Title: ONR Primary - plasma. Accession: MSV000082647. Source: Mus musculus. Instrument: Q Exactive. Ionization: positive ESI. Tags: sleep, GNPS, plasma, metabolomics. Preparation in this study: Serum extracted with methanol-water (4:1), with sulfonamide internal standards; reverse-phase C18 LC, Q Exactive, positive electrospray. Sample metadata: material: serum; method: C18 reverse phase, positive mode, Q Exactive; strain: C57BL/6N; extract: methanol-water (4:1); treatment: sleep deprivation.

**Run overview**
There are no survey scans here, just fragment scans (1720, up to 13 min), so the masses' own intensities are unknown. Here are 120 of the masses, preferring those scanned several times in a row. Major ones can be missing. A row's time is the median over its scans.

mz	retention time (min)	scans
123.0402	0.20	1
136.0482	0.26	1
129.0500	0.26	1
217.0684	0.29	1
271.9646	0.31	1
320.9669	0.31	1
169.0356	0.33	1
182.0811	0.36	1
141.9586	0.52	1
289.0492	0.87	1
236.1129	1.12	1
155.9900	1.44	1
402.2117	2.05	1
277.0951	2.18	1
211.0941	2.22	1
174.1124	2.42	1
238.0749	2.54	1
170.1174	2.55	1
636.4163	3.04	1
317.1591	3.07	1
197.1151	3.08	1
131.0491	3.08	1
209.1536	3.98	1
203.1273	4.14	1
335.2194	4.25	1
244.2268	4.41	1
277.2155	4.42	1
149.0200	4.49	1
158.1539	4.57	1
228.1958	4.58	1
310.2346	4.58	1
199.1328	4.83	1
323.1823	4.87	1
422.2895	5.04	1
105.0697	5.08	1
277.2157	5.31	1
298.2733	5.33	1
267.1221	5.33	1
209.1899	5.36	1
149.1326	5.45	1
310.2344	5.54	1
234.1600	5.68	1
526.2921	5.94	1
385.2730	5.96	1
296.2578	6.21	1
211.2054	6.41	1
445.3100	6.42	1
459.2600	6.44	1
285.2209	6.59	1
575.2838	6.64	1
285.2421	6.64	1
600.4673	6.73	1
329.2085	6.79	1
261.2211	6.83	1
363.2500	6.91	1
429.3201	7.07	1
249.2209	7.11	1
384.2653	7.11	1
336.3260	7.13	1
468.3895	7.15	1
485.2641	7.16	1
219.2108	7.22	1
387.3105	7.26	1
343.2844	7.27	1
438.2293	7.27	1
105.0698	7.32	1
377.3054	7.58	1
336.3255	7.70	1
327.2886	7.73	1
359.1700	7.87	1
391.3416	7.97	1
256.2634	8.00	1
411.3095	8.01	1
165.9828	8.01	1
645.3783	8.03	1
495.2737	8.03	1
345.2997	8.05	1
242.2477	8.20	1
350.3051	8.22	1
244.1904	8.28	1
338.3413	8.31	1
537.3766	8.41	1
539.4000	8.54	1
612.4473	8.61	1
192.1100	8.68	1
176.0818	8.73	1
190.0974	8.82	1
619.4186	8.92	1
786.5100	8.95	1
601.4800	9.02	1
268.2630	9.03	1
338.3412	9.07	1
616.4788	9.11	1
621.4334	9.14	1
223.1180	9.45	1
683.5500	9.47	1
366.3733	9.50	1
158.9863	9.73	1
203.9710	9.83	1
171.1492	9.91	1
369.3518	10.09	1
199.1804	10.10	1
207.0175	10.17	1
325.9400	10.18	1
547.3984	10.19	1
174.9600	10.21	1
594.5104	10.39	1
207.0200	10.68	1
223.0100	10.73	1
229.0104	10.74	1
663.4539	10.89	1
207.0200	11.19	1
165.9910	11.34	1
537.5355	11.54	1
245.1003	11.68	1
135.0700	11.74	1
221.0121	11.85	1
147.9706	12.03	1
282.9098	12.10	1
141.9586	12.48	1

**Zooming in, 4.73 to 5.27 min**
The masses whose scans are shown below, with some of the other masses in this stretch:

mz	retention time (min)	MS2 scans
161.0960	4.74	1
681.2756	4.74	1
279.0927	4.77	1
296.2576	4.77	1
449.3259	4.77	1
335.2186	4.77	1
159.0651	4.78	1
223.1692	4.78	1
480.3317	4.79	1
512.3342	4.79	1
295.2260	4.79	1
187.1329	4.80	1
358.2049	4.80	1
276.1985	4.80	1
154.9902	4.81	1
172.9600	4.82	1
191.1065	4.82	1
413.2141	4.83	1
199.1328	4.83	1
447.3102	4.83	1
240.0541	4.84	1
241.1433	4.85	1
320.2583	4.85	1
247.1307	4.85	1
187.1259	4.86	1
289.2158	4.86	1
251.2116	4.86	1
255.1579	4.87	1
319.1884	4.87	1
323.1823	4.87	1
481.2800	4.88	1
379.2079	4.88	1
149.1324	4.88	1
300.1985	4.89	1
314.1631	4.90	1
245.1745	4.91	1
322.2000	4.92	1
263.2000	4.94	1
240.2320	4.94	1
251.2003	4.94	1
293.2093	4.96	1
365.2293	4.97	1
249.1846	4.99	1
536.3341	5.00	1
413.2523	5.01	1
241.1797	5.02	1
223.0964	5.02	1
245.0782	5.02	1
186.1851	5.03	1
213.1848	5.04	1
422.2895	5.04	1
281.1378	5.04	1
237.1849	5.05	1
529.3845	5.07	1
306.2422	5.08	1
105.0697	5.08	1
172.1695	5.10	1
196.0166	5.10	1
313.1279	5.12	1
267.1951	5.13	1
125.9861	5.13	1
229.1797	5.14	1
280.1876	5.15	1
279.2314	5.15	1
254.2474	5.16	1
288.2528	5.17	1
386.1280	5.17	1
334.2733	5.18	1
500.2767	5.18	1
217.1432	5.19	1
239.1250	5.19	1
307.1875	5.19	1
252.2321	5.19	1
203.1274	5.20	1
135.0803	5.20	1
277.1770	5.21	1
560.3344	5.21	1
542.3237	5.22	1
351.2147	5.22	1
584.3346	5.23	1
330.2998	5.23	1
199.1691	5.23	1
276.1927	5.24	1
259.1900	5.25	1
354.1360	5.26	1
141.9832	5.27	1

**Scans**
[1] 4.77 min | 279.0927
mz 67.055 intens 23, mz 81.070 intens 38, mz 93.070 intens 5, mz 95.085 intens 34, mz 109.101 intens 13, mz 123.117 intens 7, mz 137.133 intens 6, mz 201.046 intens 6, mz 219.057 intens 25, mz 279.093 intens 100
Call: Composition C18H16OP+; not identified further.

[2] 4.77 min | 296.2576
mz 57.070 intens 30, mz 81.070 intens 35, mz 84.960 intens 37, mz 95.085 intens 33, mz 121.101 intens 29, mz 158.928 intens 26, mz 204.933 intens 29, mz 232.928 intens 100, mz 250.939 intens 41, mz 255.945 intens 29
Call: Best ion formula, uncertain: C18H34NO2+. A better scan would help confirm this.

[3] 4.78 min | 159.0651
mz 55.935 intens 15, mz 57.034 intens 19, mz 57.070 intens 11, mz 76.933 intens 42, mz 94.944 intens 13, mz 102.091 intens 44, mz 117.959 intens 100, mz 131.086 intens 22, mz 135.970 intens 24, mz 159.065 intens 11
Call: Likely inorganic or metal-containing ion. A better scan would help confirm this. Confidence 0.78.

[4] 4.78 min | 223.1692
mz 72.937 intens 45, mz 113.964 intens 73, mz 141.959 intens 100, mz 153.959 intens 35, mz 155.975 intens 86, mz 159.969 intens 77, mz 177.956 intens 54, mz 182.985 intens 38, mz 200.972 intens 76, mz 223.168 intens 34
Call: Best ion formula, uncertain: C14H23O2+. Much of the strong signal is not assigned to this ion.

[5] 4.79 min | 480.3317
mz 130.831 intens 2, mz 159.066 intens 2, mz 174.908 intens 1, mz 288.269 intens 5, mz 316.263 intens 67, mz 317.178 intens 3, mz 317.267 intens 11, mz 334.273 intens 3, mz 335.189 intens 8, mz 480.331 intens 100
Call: Best ion formula, uncertain: C27H46NO6+. A better scan would help confirm this. Confidence 0.90.
Assigned peaks:
- m/z 288.269 C20H34N+
- m/z 316.263 C21H34NO+
- m/z 334.273 C21H36NO2+
- m/z 480.331 C27H46NO6+ (precursor)

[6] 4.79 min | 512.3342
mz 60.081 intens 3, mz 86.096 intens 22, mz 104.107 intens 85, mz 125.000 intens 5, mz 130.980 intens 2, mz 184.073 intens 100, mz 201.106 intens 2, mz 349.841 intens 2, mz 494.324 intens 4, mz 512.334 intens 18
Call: Tentatively the lipid LPC 16:0;O (C24H50NO8P, [M+H]+). Confidence 0.99.
Assigned peaks:
- m/z 86.096 C5H12N+
- m/z 104.107 C5H14NO+
- m/z 125.000 C2H6O4P+
- m/z 184.073 C5H15NO4P+
- m/z 494.324 C24H49NO7P+
- m/z 512.334 C24H51NO8P+ (precursor)

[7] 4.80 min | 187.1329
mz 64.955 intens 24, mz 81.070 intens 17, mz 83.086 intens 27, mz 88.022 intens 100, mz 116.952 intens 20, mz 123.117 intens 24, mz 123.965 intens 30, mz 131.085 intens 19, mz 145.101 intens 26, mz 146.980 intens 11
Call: Best ion formula, uncertain: C10H19O3+. The call may need more than this one scan.

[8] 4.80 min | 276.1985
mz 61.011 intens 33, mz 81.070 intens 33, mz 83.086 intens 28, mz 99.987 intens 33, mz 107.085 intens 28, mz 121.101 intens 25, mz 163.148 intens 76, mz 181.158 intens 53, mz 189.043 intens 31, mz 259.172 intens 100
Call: Mass differences fit NH3 to 259.172. Candidate ion formulas, none certain: C14H30NO2S+, score 0.75. If right, neutral C14H29NO2S, [M+H]+. Assuming C14H30NO2S+: peaks explained: 259.172 C14H27O2S+, 181.158 C12H21O+, 163.148 C12H19+, 121.101 C9H13+, 107.085 C8H11+, 83.086 C6H11+, 81.070 C6H9+, 61.011 C2H5S+.

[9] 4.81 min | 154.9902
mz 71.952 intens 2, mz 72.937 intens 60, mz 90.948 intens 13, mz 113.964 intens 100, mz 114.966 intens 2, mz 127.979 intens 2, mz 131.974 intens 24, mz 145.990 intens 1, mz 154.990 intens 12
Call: Likely inorganic or metal-containing ion. Confidence 0.80.

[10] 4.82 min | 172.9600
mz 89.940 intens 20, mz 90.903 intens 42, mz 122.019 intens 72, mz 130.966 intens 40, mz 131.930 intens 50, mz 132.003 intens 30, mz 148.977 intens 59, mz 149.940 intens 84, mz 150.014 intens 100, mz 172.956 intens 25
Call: Likely inorganic or metal-containing ion. Confidence 0.80.

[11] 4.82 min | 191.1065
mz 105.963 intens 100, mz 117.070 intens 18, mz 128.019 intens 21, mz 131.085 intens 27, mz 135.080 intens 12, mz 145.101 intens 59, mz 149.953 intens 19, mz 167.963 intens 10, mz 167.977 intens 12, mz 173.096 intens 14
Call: Composition C12H15O2+; not identified further. Much of the strong signal is not assigned to this ion.

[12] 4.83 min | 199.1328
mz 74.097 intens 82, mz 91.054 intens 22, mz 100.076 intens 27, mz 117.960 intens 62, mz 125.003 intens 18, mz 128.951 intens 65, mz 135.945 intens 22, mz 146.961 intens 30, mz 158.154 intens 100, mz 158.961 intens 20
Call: Best ion formula, uncertain: C11H19O3+. The call may need more than this one scan. Much of the strong signal is not assigned to this ion.

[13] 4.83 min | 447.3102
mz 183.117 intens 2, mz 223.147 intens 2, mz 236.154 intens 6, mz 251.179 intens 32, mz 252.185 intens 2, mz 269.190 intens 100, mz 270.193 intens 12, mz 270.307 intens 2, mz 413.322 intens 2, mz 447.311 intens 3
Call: Ion C27H43O5+, likely [M+H]+ of C27H42O5; structure open. Confidence 0.79. Class: Steroids and steroid derivatives. A better scan would help confirm this.
Assigned peaks:
- m/z 269.190 C19H25O+
- m/z 447.311 C27H43O5+ (precursor)

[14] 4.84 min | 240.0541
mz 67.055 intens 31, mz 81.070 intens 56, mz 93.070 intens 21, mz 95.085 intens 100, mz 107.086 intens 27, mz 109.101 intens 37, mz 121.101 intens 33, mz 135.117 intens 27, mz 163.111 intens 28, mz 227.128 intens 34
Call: Low-mass fragments fit 107.086 C8H11+, 95.085 C7H11+, 93.070 C7H9+, 81.070 C6H9+, 67.055 C5H7+.

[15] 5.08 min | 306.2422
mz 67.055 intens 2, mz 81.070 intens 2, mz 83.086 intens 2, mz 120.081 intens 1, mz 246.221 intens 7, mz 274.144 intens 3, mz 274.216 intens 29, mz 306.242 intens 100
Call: Best ion formula, uncertain: C19H32NO2+. Confidence 0.66.
Assigned peaks:
- m/z 67.055 C5H7+
- m/z 81.070 C6H9+
- m/z 83.086 C6H11+
- m/z 120.081 C8H10N+
- m/z 274.216 C18H28NO+
- m/z 306.242 C19H32NO2+ (precursor)

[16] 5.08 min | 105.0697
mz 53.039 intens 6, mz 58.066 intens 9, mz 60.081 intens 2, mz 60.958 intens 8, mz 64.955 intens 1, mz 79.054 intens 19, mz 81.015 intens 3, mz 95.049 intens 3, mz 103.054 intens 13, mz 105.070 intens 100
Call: Best ion formula, uncertain: C8H9+.

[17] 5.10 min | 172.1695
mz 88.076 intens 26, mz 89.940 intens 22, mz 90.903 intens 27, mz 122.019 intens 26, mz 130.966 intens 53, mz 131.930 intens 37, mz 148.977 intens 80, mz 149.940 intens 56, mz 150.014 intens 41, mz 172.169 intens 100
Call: Ion C10H22NO+, likely [M+H]+ of C10H21NO; structure open. Much of the strong signal is not assigned to this ion.

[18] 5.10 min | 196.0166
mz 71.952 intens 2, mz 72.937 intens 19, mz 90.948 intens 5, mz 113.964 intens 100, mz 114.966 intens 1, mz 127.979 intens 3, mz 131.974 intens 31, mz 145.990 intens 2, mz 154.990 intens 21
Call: Likely inorganic or metal-containing ion. Confidence 0.80.

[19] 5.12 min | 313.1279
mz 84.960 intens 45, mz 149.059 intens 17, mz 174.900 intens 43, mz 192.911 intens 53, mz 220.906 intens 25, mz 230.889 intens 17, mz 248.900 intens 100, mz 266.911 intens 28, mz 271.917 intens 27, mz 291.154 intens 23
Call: No confident match or formula.

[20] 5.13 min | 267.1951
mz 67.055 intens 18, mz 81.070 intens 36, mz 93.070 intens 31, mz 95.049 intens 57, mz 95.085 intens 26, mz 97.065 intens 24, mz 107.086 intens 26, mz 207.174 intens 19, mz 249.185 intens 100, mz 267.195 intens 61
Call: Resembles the [M+H-2H2O]+ spectrum of FA 18:2;O3 (m/z 293.2111); the precursor differs by -C2H2. (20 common, 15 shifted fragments) Ion formula C16H27O3+. Treat the relationship as a lead only.
Assigned peaks:
- m/z 67.055 C5H7+
- m/z 81.070 C6H9+
- m/z 93.070 C7H9+
- m/z 95.049 C6H7O+
- m/z 95.085 C7H11+
- m/z 97.065 C6H9O+
- m/z 107.086 C8H11+
- m/z 249.185 C16H25O2+
- m/z 267.195 C16H27O3+ (precursor)

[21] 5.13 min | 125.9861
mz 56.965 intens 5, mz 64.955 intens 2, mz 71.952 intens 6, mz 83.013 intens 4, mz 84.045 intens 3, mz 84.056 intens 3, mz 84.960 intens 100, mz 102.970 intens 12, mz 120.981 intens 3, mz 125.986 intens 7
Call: Likely calcium adduct ion: CaC3H4NO2+. Confidence 0.65.

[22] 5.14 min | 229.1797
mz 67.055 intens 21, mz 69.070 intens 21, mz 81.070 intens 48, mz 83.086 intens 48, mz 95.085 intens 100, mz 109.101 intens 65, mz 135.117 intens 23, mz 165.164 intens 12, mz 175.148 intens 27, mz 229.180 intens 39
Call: Ion C13H25O3+, likely [M+H]+ of C13H24O3; structure open. Confidence 0.87.
Candidates for C13H24O3 [M+H]+, with the chance of each:
- 12-keto tridecanoic acid, CC(=O)CCCCCCCCCCC(=O)O: 0.15
- something else: 0.85
Assigned peaks:
- m/z 67.055 C5H7+
- m/z 69.070 C5H9+
- m/z 81.070 C6H9+
- m/z 83.086 C6H11+
- m/z 95.085 C7H11+
- m/z 109.101 C8H13+
- m/z 135.117 C10H15+
- m/z 165.164 C12H21+
- m/z 175.148 C13H19+
- m/z 229.180 C13H25O3+ (precursor)

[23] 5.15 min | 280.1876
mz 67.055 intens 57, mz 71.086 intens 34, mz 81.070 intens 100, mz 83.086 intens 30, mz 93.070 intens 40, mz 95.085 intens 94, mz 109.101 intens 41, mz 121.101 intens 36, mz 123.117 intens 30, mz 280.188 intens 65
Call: Ion C14H27NNaO3+, likely [M+Na]+ of C14H27NO3; structure open. This ion alone may not settle the call. Confidence 0.77.
Assigned peaks:
- m/z 67.055 C5H7+
- m/z 71.086 C5H11+
- m/z 81.070 C6H9+
- m/z 83.086 C6H11+
- m/z 93.070 C7H9+
- m/z 95.085 C7H11+
- m/z 109.101 C8H13+
- m/z 121.101 C9H13+
- m/z 123.117 C9H15+
- m/z 280.188 C14H27NNaO3+ (precursor)

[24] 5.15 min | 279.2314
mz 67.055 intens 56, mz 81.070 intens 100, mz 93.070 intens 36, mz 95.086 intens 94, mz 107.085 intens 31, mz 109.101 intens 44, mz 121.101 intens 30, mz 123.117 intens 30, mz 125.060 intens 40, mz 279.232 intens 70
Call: Composition C18H31O2+; not identified further. Confidence 1.00.
Assigned peaks:
- m/z 67.055 C5H7+
- m/z 81.070 C6H9+
- m/z 93.070 C7H9+
- m/z 95.086 C7H11+
- m/z 107.085 C8H11+
- m/z 109.101 C8H13+
- m/z 121.101 C9H13+
- m/z 123.117 C9H15+
- m/z 125.060 C7H9O2+
- m/z 279.232 C18H31O2+ (precursor)

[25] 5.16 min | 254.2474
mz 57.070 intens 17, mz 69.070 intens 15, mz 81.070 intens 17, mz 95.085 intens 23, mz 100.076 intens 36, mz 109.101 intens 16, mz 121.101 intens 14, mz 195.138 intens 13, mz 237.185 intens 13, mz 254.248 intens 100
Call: Composition C16H32NO+; not identified further. Confidence 0.98.
Assigned peaks:
- m/z 57.070 C4H9+
- m/z 69.070 C5H9+
- m/z 81.070 C6H9+
- m/z 95.085 C7H11+
- m/z 100.076 C5H10NO+
- m/z 109.101 C8H13+
- m/z 121.101 C9H13+
- m/z 254.248 C16H32NO+ (precursor)

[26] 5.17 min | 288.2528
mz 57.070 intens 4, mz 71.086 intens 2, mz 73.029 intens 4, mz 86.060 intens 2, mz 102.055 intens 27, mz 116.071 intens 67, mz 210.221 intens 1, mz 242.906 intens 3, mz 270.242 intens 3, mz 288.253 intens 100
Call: Tentatively 2-(dodecylamino)-3-hydroxybutanoic acid, CCCCCCCCCCCCNC(C(=O)O)C(C)O or a related isomer (C16H33NO3, [M+H]+). Confidence 0.68.
Assigned peaks:
- m/z 57.070 C4H9+
- m/z 73.029 C3H5O2+
- m/z 102.055 C4H8NO2+
- m/z 116.071 C5H10NO2+
- m/z 270.242 C16H32NO2+
- m/z 288.253 C16H34NO3+ (precursor)

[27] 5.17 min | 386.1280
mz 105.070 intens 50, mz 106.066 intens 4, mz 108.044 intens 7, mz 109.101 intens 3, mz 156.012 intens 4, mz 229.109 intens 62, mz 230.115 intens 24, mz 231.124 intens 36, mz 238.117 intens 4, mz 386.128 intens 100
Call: Ion C18H20N5O3S+, likely [M+H]+ of C18H19N5O3S; structure open. Confidence 0.96.
Assigned peaks:
- m/z 105.070 C8H9+
- m/z 106.066 C7H8N+
- m/z 108.044 C6H6NO+
- m/z 109.101 C8H13+
- m/z 156.012 C6H6NO2S+
- m/z 229.109 C12H13N4O+
- m/z 230.115 C12H14N4O+•
- m/z 231.124 C12H15N4O+
- m/z 386.128 C18H20N5O3S+ (precursor)

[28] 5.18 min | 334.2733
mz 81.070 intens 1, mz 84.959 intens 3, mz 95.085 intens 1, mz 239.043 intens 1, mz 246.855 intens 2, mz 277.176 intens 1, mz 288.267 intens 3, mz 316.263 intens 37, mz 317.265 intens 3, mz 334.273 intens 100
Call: Composition C21H36NO2+; not identified further. Confidence 1.00.
Assigned peaks:
- m/z 288.267 C20H34N+
- m/z 316.263 C21H34NO+
- m/z 334.273 C21H36NO2+ (precursor)

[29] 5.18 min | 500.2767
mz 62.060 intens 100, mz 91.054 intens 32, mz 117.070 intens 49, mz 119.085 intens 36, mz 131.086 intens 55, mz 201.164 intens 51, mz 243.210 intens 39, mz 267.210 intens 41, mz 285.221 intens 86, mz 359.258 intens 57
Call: Level 3: LPE 20:5 | C25H42NO7P | [M+H]+.
Assigned peaks:
- m/z 62.060 C2H8NO+
- m/z 91.054 C7H7+
- m/z 117.070 C9H9+
- m/z 119.085 C9H11+
- m/z 131.086 C10H11+
- m/z 201.164 C15H21+
- m/z 243.210 C18H27+
- m/z 267.210 C20H27+
- m/z 285.221 C20H29O+
- m/z 359.258 C23H35O3+

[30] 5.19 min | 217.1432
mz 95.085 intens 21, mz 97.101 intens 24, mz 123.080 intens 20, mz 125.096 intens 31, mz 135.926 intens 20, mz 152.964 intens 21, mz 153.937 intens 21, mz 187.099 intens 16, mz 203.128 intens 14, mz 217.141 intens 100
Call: Best ion formula, uncertain: C11H21O4+.

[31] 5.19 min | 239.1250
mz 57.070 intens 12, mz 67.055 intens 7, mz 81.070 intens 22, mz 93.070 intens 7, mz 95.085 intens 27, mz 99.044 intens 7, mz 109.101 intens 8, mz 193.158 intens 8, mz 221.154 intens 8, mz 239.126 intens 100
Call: Ion C11H20NaO4+, likely [M+Na]+ of C11H20O4; structure open. Confidence 0.86.
Assigned peaks:
- m/z 57.070 C4H9+
- m/z 67.055 C5H7+
- m/z 81.070 C6H9+
- m/z 93.070 C7H9+
- m/z 95.085 C7H11+
- m/z 99.044 C5H7O2+
- m/z 109.101 C8H13+
- m/z 239.126 C11H20NaO4+ (precursor)

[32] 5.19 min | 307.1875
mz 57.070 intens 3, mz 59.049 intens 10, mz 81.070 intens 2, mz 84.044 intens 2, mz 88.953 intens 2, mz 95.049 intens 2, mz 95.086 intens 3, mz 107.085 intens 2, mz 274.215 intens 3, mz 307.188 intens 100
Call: Best ion formula, uncertain: C16H28NaO4+. A better scan would help confirm this. Confidence 0.70.
Candidates for C16H28O4 [M+Na]+, with the chance of each:
- 4-dodec-1-enoxy-4-oxobutanoic acid, CCCCCCCCCCC=COC(=O)CCC(=O)O: 0.10
- 1,4-dioxacyclooctadecane-5,18-dione, O=C1CCCCCCCCCCCCC(=O)OCCO1: 0.03
- something else: 0.87
Assigned peaks:
- m/z 57.070 C4H9+
- m/z 59.049 C3H7O+
- m/z 81.070 C6H9+
- m/z 95.049 C6H7O+
- m/z 95.086 C7H11+
- m/z 107.085 C8H11+
- m/z 307.188 C16H28NaO4+ (precursor)

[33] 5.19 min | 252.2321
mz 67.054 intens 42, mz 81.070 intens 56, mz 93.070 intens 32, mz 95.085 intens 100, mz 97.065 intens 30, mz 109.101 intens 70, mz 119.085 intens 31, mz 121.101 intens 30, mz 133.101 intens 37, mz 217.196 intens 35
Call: Composition C16H30NO+; not identified further. Confidence 1.00.
Assigned peaks:
- m/z 67.054 C5H7+
- m/z 81.070 C6H9+
- m/z 93.070 C7H9+
- m/z 95.085 C7H11+
- m/z 97.065 C6H9O+
- m/z 109.101 C8H13+
- m/z 119.085 C9H11+
- m/z 121.101 C9H13+
- m/z 133.101 C10H13+
- m/z 217.196 C16H25+

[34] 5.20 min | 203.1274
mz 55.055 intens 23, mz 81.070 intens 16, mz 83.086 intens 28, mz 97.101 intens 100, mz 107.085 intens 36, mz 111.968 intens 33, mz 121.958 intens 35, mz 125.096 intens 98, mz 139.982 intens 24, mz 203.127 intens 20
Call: Ion C10H19O4+, likely [M+H]+ of C10H18O4; structure open. Confidence 0.98.
Candidates for C10H18O4 [M+H]+, with the chance of each:
- COC(=O)CCCCCCCC(=O)O: 0.46
- Sebacic acid, O=C(O)CCCCCCCCC(=O)O: 0.21
- something else: 0.33
Assigned peaks:
- m/z 55.055 C4H7+
- m/z 81.070 C6H9+
- m/z 83.086 C6H11+
- m/z 97.101 C7H13+
- m/z 107.085 C8H11+
- m/z 125.096 C8H13O+
- m/z 203.127 C10H19O4+ (precursor)

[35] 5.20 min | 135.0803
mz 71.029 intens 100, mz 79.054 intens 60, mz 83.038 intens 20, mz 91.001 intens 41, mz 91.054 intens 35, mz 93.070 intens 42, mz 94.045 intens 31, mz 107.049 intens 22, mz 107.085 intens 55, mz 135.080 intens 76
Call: Composition C9H11O+; not identified further.

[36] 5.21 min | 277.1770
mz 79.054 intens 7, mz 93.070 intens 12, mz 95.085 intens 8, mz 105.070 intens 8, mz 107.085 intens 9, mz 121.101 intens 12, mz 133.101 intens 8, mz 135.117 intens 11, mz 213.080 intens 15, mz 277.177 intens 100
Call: Best ion formula, uncertain: C15H26NaO3+. Confidence 0.65.
Assigned peaks:
- m/z 79.054 C6H7+
- m/z 93.070 C7H9+
- m/z 95.085 C7H11+
- m/z 105.070 C8H9+
- m/z 107.085 C8H11+
- m/z 121.101 C9H13+
- m/z 133.101 C10H13+
- m/z 135.117 C10H15+
- m/z 277.177 C15H26NaO3+ (precursor)

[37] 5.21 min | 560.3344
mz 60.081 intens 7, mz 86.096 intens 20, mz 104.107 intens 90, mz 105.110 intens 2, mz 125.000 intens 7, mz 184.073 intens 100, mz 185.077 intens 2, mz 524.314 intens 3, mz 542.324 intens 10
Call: Ion C28H51NO8P+, likely [M+H]+ of C28H50NO8P; structure open. Confidence 0.98.
Assigned peaks:
- m/z 60.081 C3H10N+
- m/z 86.096 C5H12N+
- m/z 104.107 C5H14NO+
- m/z 125.000 C2H6O4P+
- m/z 184.073 C5H15NO4P+
- m/z 542.324 C28H49NO7P+

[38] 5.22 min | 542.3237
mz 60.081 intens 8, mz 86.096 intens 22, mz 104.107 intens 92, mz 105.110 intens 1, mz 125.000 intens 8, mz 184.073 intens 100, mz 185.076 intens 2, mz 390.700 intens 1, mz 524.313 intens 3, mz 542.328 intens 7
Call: Appears at about the same time as scan 37, and together they fit one molecule, C28H50NO8P, as [M+H]+ there and [M+H-H2O]+ here. Without that clue: Level 3: LPC 20:5 | C28H48NO7P | [M+H]+.
Assigned peaks:
- m/z 60.081 C3H10N+
- m/z 86.096 C5H12N+
- m/z 104.107 C5H14NO+
- m/z 125.000 C2H6O4P+
- m/z 184.073 C5H15NO4P+
- m/z 542.328 C28H49NO7P+ (precursor)

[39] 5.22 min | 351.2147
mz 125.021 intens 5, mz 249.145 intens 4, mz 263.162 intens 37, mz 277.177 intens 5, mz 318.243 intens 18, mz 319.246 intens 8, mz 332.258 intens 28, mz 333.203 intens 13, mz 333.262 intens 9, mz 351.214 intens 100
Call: Best ion formula, uncertain: C18H32NaO5+. A better scan would help confirm this. Confidence 0.70.
Assigned peaks:
- m/z 125.021 C4H6NaO3+
- m/z 249.145 C13H22NaO3+
- m/z 263.162 C14H24NaO3+
- m/z 277.177 C15H26NaO3+
- m/z 333.203 C18H30NaO4+
- m/z 351.214 C18H32NaO5+ (precursor)

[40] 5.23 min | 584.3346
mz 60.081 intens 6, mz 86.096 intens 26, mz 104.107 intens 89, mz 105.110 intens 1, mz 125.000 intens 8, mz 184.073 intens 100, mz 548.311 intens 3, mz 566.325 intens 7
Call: Tentatively the lipid LPC 22:6;O (C30H50NO8P, [M+H]+). Confidence 0.59.
Assigned peaks:
- m/z 60.081 C3H10N+
- m/z 86.096 C5H12N+
- m/z 104.107 C5H14NO+
- m/z 125.000 C2H6O4P+
- m/z 184.073 C5H15NO4P+
- m/z 566.325 C30H49NO7P+

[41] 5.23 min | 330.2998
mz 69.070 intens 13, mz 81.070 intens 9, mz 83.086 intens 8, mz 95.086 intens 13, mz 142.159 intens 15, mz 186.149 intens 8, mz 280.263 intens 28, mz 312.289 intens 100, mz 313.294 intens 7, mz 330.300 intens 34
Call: Ion C19H40NO3+, likely [M+H]+ of C19H39NO3; structure open. Confidence 0.89.
Candidates for C19H39NO3 [M+H]+, with the chance of each:
- CCCCCCCCC(N)C(O)CCCCCCCC(=O)OC (in silico): 0.06
- methyl 9-amino-10-hydroxyoctadecanoate, CCCCCCCCC(O)C(N)CCCCCCCC(=O)OC: 0.06
- something else: 0.88
Assigned peaks:
- m/z 69.070 C5H9+
- m/z 81.070 C6H9+
- m/z 83.086 C6H11+
- m/z 95.086 C7H11+
- m/z 142.159 C9H20N+
- m/z 186.149 C10H20NO2+
- m/z 280.263 C18H34NO+
- m/z 312.289 C19H38NO2+
- m/z 330.300 C19H40NO3+ (precursor)

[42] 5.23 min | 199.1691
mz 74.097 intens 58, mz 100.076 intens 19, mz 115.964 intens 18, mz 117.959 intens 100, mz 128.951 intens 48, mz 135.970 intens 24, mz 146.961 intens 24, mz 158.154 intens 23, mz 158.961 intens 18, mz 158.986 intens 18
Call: Ion C12H23O2+, likely [M+H]+ of C12H22O2; structure open. Much of the strong signal is not assigned to this ion.

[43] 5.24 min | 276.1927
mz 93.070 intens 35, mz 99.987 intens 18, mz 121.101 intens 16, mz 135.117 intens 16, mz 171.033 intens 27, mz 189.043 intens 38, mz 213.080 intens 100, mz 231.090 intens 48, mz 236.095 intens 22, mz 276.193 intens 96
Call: Best ion formula, uncertain: C15H27NNaO2+. This ion alone may not settle the call.

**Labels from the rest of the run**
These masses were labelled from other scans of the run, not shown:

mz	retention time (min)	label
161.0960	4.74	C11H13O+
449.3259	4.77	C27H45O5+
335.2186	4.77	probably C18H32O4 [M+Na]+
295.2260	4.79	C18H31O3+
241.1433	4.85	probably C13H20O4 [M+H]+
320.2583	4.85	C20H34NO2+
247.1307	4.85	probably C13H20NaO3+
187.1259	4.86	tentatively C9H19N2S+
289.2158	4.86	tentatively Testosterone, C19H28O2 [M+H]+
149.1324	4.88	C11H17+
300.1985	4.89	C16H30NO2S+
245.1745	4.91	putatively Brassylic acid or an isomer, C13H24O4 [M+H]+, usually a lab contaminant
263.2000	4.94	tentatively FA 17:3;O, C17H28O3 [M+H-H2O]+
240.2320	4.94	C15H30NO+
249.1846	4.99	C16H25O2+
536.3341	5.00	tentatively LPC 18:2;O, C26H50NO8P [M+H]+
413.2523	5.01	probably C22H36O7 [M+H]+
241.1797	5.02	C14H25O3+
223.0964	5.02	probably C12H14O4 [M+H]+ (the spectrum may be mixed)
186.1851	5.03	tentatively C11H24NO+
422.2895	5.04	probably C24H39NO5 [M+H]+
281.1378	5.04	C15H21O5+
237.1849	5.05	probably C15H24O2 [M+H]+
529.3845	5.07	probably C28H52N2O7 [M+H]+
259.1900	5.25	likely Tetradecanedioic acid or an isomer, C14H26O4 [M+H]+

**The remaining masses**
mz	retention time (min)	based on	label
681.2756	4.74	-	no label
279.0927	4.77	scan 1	probably C18H16OP+
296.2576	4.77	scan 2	tentatively C18H34NO2+
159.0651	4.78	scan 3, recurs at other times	probably an inorganic or metal-containing ion (perhaps background, or a peak's tail)
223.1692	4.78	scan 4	tentatively C14H23O2+ (the spectrum may be mixed)
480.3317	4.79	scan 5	tentatively C27H46NO6+
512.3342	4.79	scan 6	tentatively LPC 16:0;O, C24H50NO8P [M+H]+
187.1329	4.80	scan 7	tentatively C10H19O3+
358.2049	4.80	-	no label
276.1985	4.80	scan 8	no label
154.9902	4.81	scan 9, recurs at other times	probably an inorganic or metal-containing ion (perhaps background, or a peak's tail)
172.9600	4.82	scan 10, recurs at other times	probably an inorganic or metal-containing ion (perhaps background, or a peak's tail)
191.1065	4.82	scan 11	probably C12H15O2+ (the spectrum may be mixed)
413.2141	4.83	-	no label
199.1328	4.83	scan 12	tentatively C11H19O3+ (the spectrum may be mixed)
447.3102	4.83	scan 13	probably C27H42O5 [M+H]+
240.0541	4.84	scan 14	no label
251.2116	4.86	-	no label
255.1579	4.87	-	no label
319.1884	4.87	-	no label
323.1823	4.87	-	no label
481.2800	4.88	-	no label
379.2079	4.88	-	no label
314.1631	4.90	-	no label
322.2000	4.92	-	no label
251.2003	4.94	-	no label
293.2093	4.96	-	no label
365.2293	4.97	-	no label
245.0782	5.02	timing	probably [M+Na]+ of the molecule that gives 223.0964 (C12H14O4)
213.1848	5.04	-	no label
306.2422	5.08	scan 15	tentatively C19H32NO2+
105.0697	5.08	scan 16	tentatively C8H9+
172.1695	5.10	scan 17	probably C10H21NO [M+H]+ (the spectrum may be mixed)
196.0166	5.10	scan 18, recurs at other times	probably an inorganic or metal-containing ion (perhaps background, or a peak's tail)
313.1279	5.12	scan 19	no label
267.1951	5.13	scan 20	C16H27O3+
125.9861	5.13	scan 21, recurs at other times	probably a calcium adduct ion (perhaps background, or a peak's tail)
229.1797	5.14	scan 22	probably C13H24O3 [M+H]+
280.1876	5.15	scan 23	probably C14H27NO3 [M+Na]+
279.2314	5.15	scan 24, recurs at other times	C18H31O2+ (perhaps background, or a peak's tail)
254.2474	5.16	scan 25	C16H32NO+
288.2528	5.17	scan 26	tentatively 2-(dodecylamino)-3-hydroxybutanoic acid or an isomer, C16H33NO3 [M+H]+
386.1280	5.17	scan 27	probably C18H19N5O3S [M+H]+
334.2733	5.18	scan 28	C21H36NO2+
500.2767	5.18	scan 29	LPE 20:5, C25H42NO7P [M+H]+
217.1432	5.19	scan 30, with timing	probably [M+H]+ of the molecule that gives 239.1250 (C11H20O4)
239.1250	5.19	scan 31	probably C11H20O4 [M+Na]+
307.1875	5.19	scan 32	tentatively C16H28NaO4+
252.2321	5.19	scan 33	C16H30NO+
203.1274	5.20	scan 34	probably C10H18O4 [M+H]+
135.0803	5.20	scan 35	probably C9H11O+
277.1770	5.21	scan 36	tentatively C15H26NaO3+
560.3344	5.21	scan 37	probably C28H50NO8P [M+H]+
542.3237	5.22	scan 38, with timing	LPC 20:5, C28H48NO7P [M+H]+, though it may just be [M+H-H2O]+ of the molecule that gives 560.3344 (C28H50NO8P)
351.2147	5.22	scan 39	tentatively C18H32NaO5+
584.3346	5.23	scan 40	tentatively LPC 22:6;O, C30H50NO8P [M+H]+
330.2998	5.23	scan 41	probably C19H39NO3 [M+H]+
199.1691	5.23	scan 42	probably C12H22O2 [M+H]+ (the spectrum may be mixed)
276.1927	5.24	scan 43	tentatively C15H27NNaO2+
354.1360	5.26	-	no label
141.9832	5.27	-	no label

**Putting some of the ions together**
- At 5.02 min, 2 masses probably come from one molecule, C12H14O4: 223.0964 [M+H]+ and 245.0782 [M+Na]+.
- At 5.19 min, 2 masses probably come from one molecule, C11H20O4: 239.1250 [M+Na]+ and 217.1432 [M+H]+.